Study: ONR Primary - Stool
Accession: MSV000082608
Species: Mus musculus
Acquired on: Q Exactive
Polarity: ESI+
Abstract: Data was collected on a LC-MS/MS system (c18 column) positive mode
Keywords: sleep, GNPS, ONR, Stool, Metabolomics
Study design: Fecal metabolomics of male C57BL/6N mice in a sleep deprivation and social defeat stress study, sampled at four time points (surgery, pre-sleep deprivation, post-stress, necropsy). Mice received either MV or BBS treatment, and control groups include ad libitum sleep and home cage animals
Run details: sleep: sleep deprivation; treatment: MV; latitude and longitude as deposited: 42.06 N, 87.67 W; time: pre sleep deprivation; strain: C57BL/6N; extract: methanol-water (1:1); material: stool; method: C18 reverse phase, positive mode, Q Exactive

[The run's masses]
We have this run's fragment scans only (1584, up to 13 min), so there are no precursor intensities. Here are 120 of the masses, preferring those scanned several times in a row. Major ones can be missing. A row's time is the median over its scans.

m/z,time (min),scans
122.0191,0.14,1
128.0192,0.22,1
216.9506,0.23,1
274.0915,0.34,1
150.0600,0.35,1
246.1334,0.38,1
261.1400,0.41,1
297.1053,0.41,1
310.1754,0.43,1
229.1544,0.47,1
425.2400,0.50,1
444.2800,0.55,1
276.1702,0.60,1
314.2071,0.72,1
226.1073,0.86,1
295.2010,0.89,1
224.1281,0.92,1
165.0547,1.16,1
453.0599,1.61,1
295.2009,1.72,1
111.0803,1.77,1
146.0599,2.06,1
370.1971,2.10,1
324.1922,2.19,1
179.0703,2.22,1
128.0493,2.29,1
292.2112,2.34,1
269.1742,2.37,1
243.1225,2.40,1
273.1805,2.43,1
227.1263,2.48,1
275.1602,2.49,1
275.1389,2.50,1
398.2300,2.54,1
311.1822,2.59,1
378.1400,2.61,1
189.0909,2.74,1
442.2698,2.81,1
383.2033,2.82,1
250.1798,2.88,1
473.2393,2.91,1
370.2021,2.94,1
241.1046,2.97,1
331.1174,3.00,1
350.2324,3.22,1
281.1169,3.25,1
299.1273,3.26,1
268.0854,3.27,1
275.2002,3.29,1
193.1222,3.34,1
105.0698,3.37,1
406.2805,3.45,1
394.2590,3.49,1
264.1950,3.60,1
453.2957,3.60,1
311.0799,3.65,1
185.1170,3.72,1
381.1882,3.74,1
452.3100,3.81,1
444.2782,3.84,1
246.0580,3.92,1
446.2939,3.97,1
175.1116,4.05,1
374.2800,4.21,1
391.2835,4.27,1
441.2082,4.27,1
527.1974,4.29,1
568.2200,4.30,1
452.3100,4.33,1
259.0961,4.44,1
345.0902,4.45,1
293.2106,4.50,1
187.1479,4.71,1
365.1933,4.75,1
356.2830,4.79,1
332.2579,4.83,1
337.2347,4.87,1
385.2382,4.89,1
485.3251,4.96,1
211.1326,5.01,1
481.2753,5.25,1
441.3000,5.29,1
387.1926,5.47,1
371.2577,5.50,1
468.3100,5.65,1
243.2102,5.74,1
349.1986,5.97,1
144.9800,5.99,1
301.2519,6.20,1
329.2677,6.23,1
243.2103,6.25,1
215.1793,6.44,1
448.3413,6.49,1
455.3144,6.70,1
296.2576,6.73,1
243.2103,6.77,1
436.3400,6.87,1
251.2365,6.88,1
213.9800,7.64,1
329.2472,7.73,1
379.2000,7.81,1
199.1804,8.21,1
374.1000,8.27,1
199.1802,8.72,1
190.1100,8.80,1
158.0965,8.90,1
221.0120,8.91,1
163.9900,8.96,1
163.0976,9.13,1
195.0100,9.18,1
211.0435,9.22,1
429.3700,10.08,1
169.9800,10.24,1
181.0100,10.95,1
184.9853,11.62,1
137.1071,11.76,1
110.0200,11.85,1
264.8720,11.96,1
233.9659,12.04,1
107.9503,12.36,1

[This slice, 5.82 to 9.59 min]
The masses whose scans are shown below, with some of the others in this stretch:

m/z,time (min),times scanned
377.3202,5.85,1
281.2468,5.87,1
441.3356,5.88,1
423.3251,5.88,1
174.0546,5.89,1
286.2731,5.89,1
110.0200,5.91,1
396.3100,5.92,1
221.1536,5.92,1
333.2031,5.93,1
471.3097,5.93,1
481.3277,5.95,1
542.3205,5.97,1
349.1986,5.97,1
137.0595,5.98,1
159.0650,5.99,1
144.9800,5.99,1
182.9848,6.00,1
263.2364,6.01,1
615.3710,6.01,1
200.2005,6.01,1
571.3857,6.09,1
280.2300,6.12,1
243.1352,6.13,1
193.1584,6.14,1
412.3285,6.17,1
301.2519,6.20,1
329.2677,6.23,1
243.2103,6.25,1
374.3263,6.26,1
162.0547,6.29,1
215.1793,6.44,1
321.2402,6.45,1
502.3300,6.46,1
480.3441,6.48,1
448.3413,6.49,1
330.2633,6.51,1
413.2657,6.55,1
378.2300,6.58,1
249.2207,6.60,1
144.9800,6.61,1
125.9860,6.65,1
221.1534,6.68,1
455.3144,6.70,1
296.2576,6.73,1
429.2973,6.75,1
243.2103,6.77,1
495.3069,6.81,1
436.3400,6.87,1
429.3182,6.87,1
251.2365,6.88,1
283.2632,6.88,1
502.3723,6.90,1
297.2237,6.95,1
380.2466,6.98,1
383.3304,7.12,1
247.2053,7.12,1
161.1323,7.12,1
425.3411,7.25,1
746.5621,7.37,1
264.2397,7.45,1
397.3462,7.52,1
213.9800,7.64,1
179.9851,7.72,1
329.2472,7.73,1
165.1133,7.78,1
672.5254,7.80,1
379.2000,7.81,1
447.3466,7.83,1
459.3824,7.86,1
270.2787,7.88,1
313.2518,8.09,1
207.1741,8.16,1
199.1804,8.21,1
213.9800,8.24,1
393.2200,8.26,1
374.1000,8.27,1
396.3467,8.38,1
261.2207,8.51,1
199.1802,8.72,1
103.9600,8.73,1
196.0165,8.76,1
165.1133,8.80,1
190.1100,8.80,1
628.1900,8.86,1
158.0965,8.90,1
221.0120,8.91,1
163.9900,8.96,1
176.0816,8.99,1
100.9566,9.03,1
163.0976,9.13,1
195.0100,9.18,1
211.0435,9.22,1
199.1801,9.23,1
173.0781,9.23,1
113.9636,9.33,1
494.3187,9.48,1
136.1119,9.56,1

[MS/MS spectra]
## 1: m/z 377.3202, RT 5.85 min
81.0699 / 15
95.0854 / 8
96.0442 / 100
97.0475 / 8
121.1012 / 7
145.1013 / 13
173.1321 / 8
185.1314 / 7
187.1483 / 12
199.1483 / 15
Tentative composition C28H41+. A better scan would help confirm this.

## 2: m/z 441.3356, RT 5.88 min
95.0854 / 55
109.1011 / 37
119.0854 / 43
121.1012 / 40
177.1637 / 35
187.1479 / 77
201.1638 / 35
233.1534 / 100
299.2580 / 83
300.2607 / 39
Ion formula C29H45O3+; adduct and structure open.
Peak assignments: 95.0854: C7H11+; 109.1011: C8H13+; 119.0854: C9H11+; 121.1012: C9H13+; 177.1637: C13H21+; 187.1479: C14H19+; 201.1638: C15H21+; 233.1534: C15H21O2+; 299.2580: C18H35O3+
Structure candidates for C29H44O3 [M+H]+, most likely first: Akebonic Acid, C=C1CCC2(C(=O)O)CCC3(C)C(=CCC4C5(C)CCC(O)C(C)(C)C5CCC43C)C2C1: 0.12; other: 0.88

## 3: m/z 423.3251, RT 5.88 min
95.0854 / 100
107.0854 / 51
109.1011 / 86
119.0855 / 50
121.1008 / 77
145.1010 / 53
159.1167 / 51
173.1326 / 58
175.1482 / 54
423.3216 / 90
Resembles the [M+H-H2O]+ spectrum of Ursolic acid (CC1CCC2(C(=O)O)CCC3(C)C(=CCC4C5(C)CCC(O)C(C)(C)C5CCC43C)C2C1C, m/z 439.3571); the precursor differs by -CH4. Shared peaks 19, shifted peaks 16. That gives C29H43O2+. Treat the relationship as a lead only.
Peak assignments: 95.0854: C7H11+; 107.0854: C8H11+; 109.1011: C8H13+; 119.0855: C9H11+; 121.1008: C9H13+; 145.1010: C11H13+; 159.1167: C12H15+; 173.1326: C13H17+; 175.1482: C13H19+; 423.3216: precursor

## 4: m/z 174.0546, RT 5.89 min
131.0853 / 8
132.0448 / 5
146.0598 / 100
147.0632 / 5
Ion formula C10H8NO2+; adduct and structure open.
Peak assignments: 132.0448: C8H6NO+; 146.0598: C9H8NO+
Structure candidates, most likely first: (2-oxo-2,3-dihydro-1H-indol-3-yl)acetic acid, O=C(O)CC1C(O)=Nc2ccccc21 as [M+H-H2O]+: 0.26; N-Phenylmaleimide, O=C1C=CC(=O)N1c1ccccc1 as [M+H]+: 0.04; other: 0.70

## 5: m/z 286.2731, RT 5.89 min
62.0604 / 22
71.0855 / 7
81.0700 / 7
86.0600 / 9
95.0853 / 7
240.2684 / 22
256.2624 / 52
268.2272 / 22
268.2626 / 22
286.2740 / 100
Lipid: NAE 15:0 (C17H35NO2, [M+H]+).
Peak assignments: 62.0604: C2H8NO+; 71.0855: C5H11+; 81.0700: C6H9+; 86.0600: C4H8NO+; 95.0853: C7H11+; 240.2684: C16H34N+; 256.2624: C16H34NO+; 268.2626: C17H34NO+; 286.2740: precursor

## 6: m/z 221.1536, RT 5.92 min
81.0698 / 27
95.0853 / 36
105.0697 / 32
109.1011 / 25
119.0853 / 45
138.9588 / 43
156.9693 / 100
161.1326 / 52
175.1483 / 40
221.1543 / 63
Likely formula C14H20O2 ([M+H]+, ion C14H21O2+).
Peak assignments: 81.0698: C6H9+; 95.0853: C7H11+; 105.0697: C8H9+; 109.1011: C8H13+; 119.0853: C9H11+; 161.1326: C12H17+; 175.1483: C13H19+; 221.1543: precursor

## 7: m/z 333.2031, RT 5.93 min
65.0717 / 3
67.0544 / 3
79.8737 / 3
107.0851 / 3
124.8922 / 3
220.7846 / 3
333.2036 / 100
Tentative composition C18H30NaO4+. A better scan would help confirm this.

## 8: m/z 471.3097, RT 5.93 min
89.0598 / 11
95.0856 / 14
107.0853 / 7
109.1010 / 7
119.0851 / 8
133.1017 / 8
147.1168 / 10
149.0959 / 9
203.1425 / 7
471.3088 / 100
Tentative composition C29H43O5+.
Peak assignments: 95.0856: C7H11+; 107.0853: C8H11+; 109.1010: C8H13+; 119.0851: C9H11+; 133.1017: C10H13+; 147.1168: C11H15+; 149.0959: C10H13O+; 203.1425: C14H19O+; 471.3088: precursor
Structure candidates for C29H42O5 [M+H]+, most likely first: CCC(C)COc1cc(C)c2c(c1)C=CCC1OC(C)(C)OC1C(C)C=CC(C)C(C)OC2=O: 0.13; C=C(C=C(C)C(O)CC)CC(C)C=C(C)CC1(C(=O)OC)COC(c2c(C)cc(C)cc2C)O1: 0.04; other: 0.83

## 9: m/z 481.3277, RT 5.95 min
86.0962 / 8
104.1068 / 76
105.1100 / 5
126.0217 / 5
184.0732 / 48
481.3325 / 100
By mass alone: 104.1068 C5H14NO+, 86.0962 C5H12N+. Commonly read as 104.1068 (choline), though other structures fit.

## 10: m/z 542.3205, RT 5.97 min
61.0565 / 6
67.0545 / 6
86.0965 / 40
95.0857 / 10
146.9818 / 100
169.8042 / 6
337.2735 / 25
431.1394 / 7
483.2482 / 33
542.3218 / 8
Likely formula C26H50NO7P ([M+Na]+, ion C26H50NNaO7P+). Class: Glycerophospholipids.
Peak assignments: 67.0545: C5H7+; 86.0965: C5H12N+; 95.0857: C7H11+; 146.9818: C2H5NaO4P+; 337.2735: C21H37O3+; 483.2482: C23H41NaO7P+; 542.3218: precursor

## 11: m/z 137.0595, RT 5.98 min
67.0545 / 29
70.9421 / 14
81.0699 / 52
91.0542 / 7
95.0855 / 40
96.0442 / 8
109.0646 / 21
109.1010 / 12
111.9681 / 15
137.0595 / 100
Ion formula C8H9O2+; adduct and structure open. A better scan would help confirm this.
Peak assignments: 67.0545: C5H7+; 81.0699: C6H9+; 91.0542: C7H7+; 109.0646: C7H9O+; 137.0595: precursor

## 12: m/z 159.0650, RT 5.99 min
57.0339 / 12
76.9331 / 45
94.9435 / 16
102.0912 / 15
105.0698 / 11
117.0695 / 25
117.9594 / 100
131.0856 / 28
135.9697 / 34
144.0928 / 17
Likely inorganic or metal-containing ion. A better scan would help confirm this.

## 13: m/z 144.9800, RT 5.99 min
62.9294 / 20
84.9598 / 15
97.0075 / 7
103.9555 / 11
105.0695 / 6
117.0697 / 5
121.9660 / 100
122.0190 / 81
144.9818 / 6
Likely inorganic or metal-containing ion.

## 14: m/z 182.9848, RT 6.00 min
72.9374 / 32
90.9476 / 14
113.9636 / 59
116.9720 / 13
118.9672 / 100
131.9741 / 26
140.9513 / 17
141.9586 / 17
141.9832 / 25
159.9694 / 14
Likely inorganic or metal-containing ion.

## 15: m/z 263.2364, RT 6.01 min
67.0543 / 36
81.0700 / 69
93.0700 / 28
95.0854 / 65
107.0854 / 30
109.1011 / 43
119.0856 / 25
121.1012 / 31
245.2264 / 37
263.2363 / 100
Ion formula C18H31O+; adduct and structure open. Class: Fatty Acyls.
Peak assignments: 67.0543: C5H7+; 81.0700: C6H9+; 93.0700: C7H9+; 95.0854: C7H11+; 107.0854: C8H11+; 109.1011: C8H13+; 119.0856: C9H11+; 121.1012: C9H13+; 245.2264: C18H29+; 263.2363: precursor

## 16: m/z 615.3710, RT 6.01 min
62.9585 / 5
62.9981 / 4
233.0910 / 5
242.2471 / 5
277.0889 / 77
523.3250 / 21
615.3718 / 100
Tentative composition C31H52N4NaO7+. This ion alone may not settle the call.
Peak assignments: 233.0910: C12H13N2O3+; 242.2471: C15H32NO+; 523.3250: C28H44N4NaO4+; 615.3718: precursor

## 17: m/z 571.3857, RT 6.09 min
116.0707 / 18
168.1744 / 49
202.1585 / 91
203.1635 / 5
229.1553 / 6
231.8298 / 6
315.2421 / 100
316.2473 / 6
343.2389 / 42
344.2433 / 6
By mass alone: 168.1744 C11H22N+, 116.0707 C5H10NO2+. Tentative formulas, best first: C30H56N2O6P+ 0.11.

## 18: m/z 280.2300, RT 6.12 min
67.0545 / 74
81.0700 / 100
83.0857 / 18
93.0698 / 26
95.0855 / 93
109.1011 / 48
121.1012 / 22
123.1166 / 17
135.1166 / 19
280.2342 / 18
By mass alone: 67.0545 C5H7+.

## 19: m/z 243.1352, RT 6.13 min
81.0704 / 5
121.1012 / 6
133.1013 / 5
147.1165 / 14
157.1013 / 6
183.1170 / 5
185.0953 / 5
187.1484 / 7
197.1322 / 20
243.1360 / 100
Ion formula C14H20NaO2+; adduct and structure open. This ion alone may not settle the call.
Peak assignments: 81.0704: C6H9+; 121.1012: C9H13+; 133.1013: C10H13+; 147.1165: C11H15+; 157.1013: C12H13+; 183.1170: C14H15+; 243.1360: precursor

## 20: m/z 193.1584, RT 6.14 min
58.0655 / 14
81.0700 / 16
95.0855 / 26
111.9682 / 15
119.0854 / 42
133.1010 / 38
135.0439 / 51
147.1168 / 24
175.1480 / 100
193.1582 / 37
Likely formula C13H20O ([M+H]+, ion C13H21O+).
Peak assignments: 81.0700: C6H9+; 95.0855: C7H11+; 119.0854: C9H11+; 133.1010: C10H13+; 147.1168: C11H15+; 175.1480: C13H19+; 193.1582: precursor

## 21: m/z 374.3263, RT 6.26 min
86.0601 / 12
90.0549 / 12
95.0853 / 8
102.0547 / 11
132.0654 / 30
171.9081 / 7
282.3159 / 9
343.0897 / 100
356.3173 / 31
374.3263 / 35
Ion formula C21H44NO4+; adduct and structure open. A better scan would help confirm this.

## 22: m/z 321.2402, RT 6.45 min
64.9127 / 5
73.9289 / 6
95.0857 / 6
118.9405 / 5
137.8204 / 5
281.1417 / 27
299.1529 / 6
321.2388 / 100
Ion formula C18H34NaO3+; adduct and structure open. This ion alone may not settle the call.

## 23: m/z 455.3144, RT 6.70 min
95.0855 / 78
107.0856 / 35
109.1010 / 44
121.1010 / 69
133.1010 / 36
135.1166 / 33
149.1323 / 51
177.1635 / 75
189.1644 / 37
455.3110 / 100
Tentative formulas, best first: C29H43O4+ 0.88. If C29H43O4+: fragments: 189.1644 C14H21+, 177.1635 C13H21+, 149.1323 C11H17+, 135.1166 C10H15+, 133.1010 C10H13+, 121.1010 C9H13+, 109.1010 C8H13+, 107.0856 C8H11+, 95.0855 C7H11+.

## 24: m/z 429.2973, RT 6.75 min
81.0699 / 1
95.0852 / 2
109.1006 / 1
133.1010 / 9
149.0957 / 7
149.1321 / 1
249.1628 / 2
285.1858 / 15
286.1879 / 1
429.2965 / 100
By mass alone: 149.1321 C11H17+, 149.0957 C10H13O+, 133.1010 C10H13+, 109.1006 C8H13+, 95.0852 C7H11+, 81.0699 C6H9+.

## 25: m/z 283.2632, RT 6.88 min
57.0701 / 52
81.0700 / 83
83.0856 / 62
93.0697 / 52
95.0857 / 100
Tentatively the lipid FA 18:1 (C18H34O2, [M+H]+).
Peak assignments: 57.0701: C4H9+; 81.0700: C6H9+; 83.0856: C6H11+; 93.0697: C7H9+; 95.0857: C7H11+

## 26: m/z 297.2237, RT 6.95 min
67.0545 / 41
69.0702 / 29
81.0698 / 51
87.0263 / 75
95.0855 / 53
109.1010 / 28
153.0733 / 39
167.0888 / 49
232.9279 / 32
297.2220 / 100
By mass alone: 109.1010 C8H13+, 95.0855 C7H11+, 81.0698 C6H9+, 69.0702 C5H9+, 67.0545 C5H7+. Tentative formulas, best first: C18H33OS+ 0.23. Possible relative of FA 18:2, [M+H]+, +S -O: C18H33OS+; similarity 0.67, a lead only.

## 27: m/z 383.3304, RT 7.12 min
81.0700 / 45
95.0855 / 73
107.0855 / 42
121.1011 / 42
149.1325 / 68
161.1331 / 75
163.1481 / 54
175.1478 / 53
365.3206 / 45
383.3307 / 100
Likely formula C27H42O ([M+H]+, ion C27H43O+). Class: Steroids and steroid derivatives.
Peak assignments: 81.0700: C6H9+; 95.0855: C7H11+; 107.0855: C8H11+; 121.1011: C9H13+; 149.1325: C11H17+; 161.1331: C12H17+; 163.1481: C12H19+; 175.1478: C13H19+; 365.3206: C27H41+; 383.3307: precursor

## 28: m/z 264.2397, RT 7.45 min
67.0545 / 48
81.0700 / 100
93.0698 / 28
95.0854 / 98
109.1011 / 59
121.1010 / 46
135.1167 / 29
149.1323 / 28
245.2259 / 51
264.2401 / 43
Tentative composition C18H31O+. The selected precursor is its M+1 isotope peak.

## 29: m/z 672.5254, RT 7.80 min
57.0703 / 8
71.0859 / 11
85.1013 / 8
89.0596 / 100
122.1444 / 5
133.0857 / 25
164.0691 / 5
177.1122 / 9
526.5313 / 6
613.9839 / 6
Tentatively CCCCCCCCCCCCCCOCCOCCOCCOCCOCCOCCOCCOCCOCCOCCO or a related isomer (C34H70O11, [M+NH4]+). Class: Organooxygen compounds.
Peak assignments: 57.0703: C4H9+; 71.0859: C5H11+; 85.1013: C6H13+; 89.0596: C4H9O2+; 133.0857: C6H13O3+; 177.1122: C8H17O4+

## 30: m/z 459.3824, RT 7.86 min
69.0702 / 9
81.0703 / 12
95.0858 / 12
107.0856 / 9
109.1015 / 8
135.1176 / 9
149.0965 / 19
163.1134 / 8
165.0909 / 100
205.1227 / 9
Likely formula C30H50O3 ([M+H]+, ion C30H51O3+). Class: Prenol lipids.
Peak assignments: 69.0702: C5H9+; 81.0703: C6H9+; 95.0858: C7H11+; 107.0856: C8H11+; 109.1015: C8H13+; 135.1176: C10H15+; 149.0965: C10H13O+; 165.0909: C10H13O2+; 205.1227: C13H17O2+
Structure candidates for C30H50O3 [M+H]+, most likely first: CC(=O)C(C)CCCC(C)CCCC(C)CCCC1(C)CCc2c(C)c(O)c(C)c(C)c2O1: 0.12; other: 0.88

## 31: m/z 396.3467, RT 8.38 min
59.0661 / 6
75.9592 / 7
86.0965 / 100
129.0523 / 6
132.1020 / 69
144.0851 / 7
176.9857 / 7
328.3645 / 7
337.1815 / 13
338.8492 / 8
Likely formula C24H45NO3 ([M+H]+, ion C24H46NO3+). Class: Carboxylic acids and derivatives. A better scan would help confirm this.
Peak assignments: 86.0965: C5H12N+; 132.1020: C6H14NO2+

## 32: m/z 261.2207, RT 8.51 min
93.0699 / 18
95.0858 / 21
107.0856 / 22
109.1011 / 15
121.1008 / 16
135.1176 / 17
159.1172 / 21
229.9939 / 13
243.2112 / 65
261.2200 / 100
Ion formula C18H29O+; adduct and structure open. A better scan would help confirm this.
Peak assignments: 93.0699: C7H9+; 95.0858: C7H11+; 107.0856: C8H11+; 109.1011: C8H13+; 121.1008: C9H13+; 135.1176: C10H15+; 159.1172: C12H15+; 243.2112: C18H27+; 261.2200: precursor

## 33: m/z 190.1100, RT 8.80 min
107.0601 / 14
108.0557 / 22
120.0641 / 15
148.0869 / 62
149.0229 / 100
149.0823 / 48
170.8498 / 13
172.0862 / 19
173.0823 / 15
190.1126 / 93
By mass alone: 149.0823 C7H9N4+, 148.0869 C8H10N3+, 108.0557 C5H6N3+, 107.0601 C6H7N2+.

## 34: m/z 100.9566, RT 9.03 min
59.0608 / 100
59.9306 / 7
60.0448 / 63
No confident match or formula.

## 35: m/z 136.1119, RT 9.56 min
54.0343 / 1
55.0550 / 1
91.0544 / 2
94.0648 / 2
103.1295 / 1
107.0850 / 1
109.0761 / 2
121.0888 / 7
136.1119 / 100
Ion formula C9H14N+; adduct and structure open.
Peak assignments: 54.0343: C3H4N+; 55.0550: C4H7+; 91.0544: C7H7+; 94.0648: C6H8N+; 107.0850: C8H11+; 121.0888: C8H11N+•; 136.1119: precursor

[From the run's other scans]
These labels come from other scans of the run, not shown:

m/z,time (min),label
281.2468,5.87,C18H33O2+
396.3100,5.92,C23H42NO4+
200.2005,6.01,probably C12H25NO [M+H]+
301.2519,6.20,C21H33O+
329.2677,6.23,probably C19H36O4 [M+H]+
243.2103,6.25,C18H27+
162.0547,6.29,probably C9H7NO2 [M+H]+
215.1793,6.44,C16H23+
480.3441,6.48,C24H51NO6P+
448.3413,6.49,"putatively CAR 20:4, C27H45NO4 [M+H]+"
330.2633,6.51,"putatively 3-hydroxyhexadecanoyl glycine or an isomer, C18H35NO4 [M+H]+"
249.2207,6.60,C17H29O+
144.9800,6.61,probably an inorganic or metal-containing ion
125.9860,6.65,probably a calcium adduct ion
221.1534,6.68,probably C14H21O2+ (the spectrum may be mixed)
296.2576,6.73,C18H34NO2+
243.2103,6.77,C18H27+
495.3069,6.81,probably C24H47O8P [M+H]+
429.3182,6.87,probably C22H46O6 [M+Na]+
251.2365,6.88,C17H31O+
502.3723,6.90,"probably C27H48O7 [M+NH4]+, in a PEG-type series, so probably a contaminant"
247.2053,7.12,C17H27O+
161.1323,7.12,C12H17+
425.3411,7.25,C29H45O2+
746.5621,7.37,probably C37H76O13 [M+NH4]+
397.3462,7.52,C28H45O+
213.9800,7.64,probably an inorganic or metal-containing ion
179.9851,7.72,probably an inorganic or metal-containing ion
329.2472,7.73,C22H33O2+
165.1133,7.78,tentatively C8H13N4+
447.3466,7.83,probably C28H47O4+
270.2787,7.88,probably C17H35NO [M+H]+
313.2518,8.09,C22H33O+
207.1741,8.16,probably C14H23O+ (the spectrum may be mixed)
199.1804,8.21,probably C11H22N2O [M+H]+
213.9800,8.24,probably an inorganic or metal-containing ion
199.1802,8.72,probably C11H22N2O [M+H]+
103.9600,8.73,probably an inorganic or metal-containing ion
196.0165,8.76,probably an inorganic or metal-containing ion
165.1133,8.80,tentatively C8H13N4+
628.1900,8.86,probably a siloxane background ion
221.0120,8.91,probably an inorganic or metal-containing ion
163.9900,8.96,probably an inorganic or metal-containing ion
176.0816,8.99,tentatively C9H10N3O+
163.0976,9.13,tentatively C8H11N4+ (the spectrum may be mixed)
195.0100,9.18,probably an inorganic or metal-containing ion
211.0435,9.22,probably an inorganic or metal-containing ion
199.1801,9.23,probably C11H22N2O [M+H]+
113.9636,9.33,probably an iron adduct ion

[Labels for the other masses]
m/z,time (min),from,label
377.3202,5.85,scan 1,tentatively C28H41+
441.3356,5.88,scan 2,C29H45O3+
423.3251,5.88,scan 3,C29H43O2+
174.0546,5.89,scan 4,C10H8NO2+
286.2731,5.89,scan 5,"NAE 15:0, C17H35NO2 [M+H]+"
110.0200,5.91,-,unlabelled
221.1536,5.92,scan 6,probably C14H20O2 [M+H]+
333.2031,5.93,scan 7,tentatively C18H30NaO4+
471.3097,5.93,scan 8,tentatively C29H43O5+
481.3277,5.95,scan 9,unlabelled
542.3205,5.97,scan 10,probably C26H50NO7P [M+Na]+
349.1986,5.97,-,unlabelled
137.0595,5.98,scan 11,probably C8H9O2+
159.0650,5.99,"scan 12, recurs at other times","probably an inorganic or metal-containing ion (perhaps background, or a peak's tail)"
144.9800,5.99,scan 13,probably an inorganic or metal-containing ion
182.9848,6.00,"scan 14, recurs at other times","probably an inorganic or metal-containing ion (perhaps background, or a peak's tail)"
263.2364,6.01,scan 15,C18H31O+
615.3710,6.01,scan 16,tentatively C31H52N4NaO7+
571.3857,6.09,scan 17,unlabelled
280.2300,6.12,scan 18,unlabelled
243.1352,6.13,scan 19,probably C14H20NaO2+
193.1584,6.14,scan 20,probably C13H20O [M+H]+
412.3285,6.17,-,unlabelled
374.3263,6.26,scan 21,probably C21H44NO4+
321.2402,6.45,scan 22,probably C18H34NaO3+
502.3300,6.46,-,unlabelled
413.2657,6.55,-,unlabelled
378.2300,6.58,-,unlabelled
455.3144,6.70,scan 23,unlabelled
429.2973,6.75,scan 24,unlabelled
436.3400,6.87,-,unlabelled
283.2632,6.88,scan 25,"tentatively FA 18:1, C18H34O2 [M+H]+"
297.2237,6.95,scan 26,unlabelled
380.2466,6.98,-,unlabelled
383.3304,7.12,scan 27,probably C27H42O [M+H]+
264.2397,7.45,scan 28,perhaps an isotope peak of C18H31O+
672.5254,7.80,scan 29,"tentatively CCCCCCCCCCCCCCOCCOCCOCCOCCOCCOCCOCCOCCOCCOCCO or an isomer, C34H70O11 [M+NH4]+, usually a lab contaminant"
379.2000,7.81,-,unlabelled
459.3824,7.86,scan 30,probably C30H50O3 [M+H]+
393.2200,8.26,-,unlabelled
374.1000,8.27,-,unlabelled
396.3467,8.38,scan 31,probably C24H45NO3 [M+H]+
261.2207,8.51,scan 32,probably C18H29O+
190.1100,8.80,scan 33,unlabelled
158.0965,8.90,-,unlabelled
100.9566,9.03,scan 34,unlabelled
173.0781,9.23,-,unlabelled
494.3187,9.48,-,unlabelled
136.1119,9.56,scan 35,C9H14N+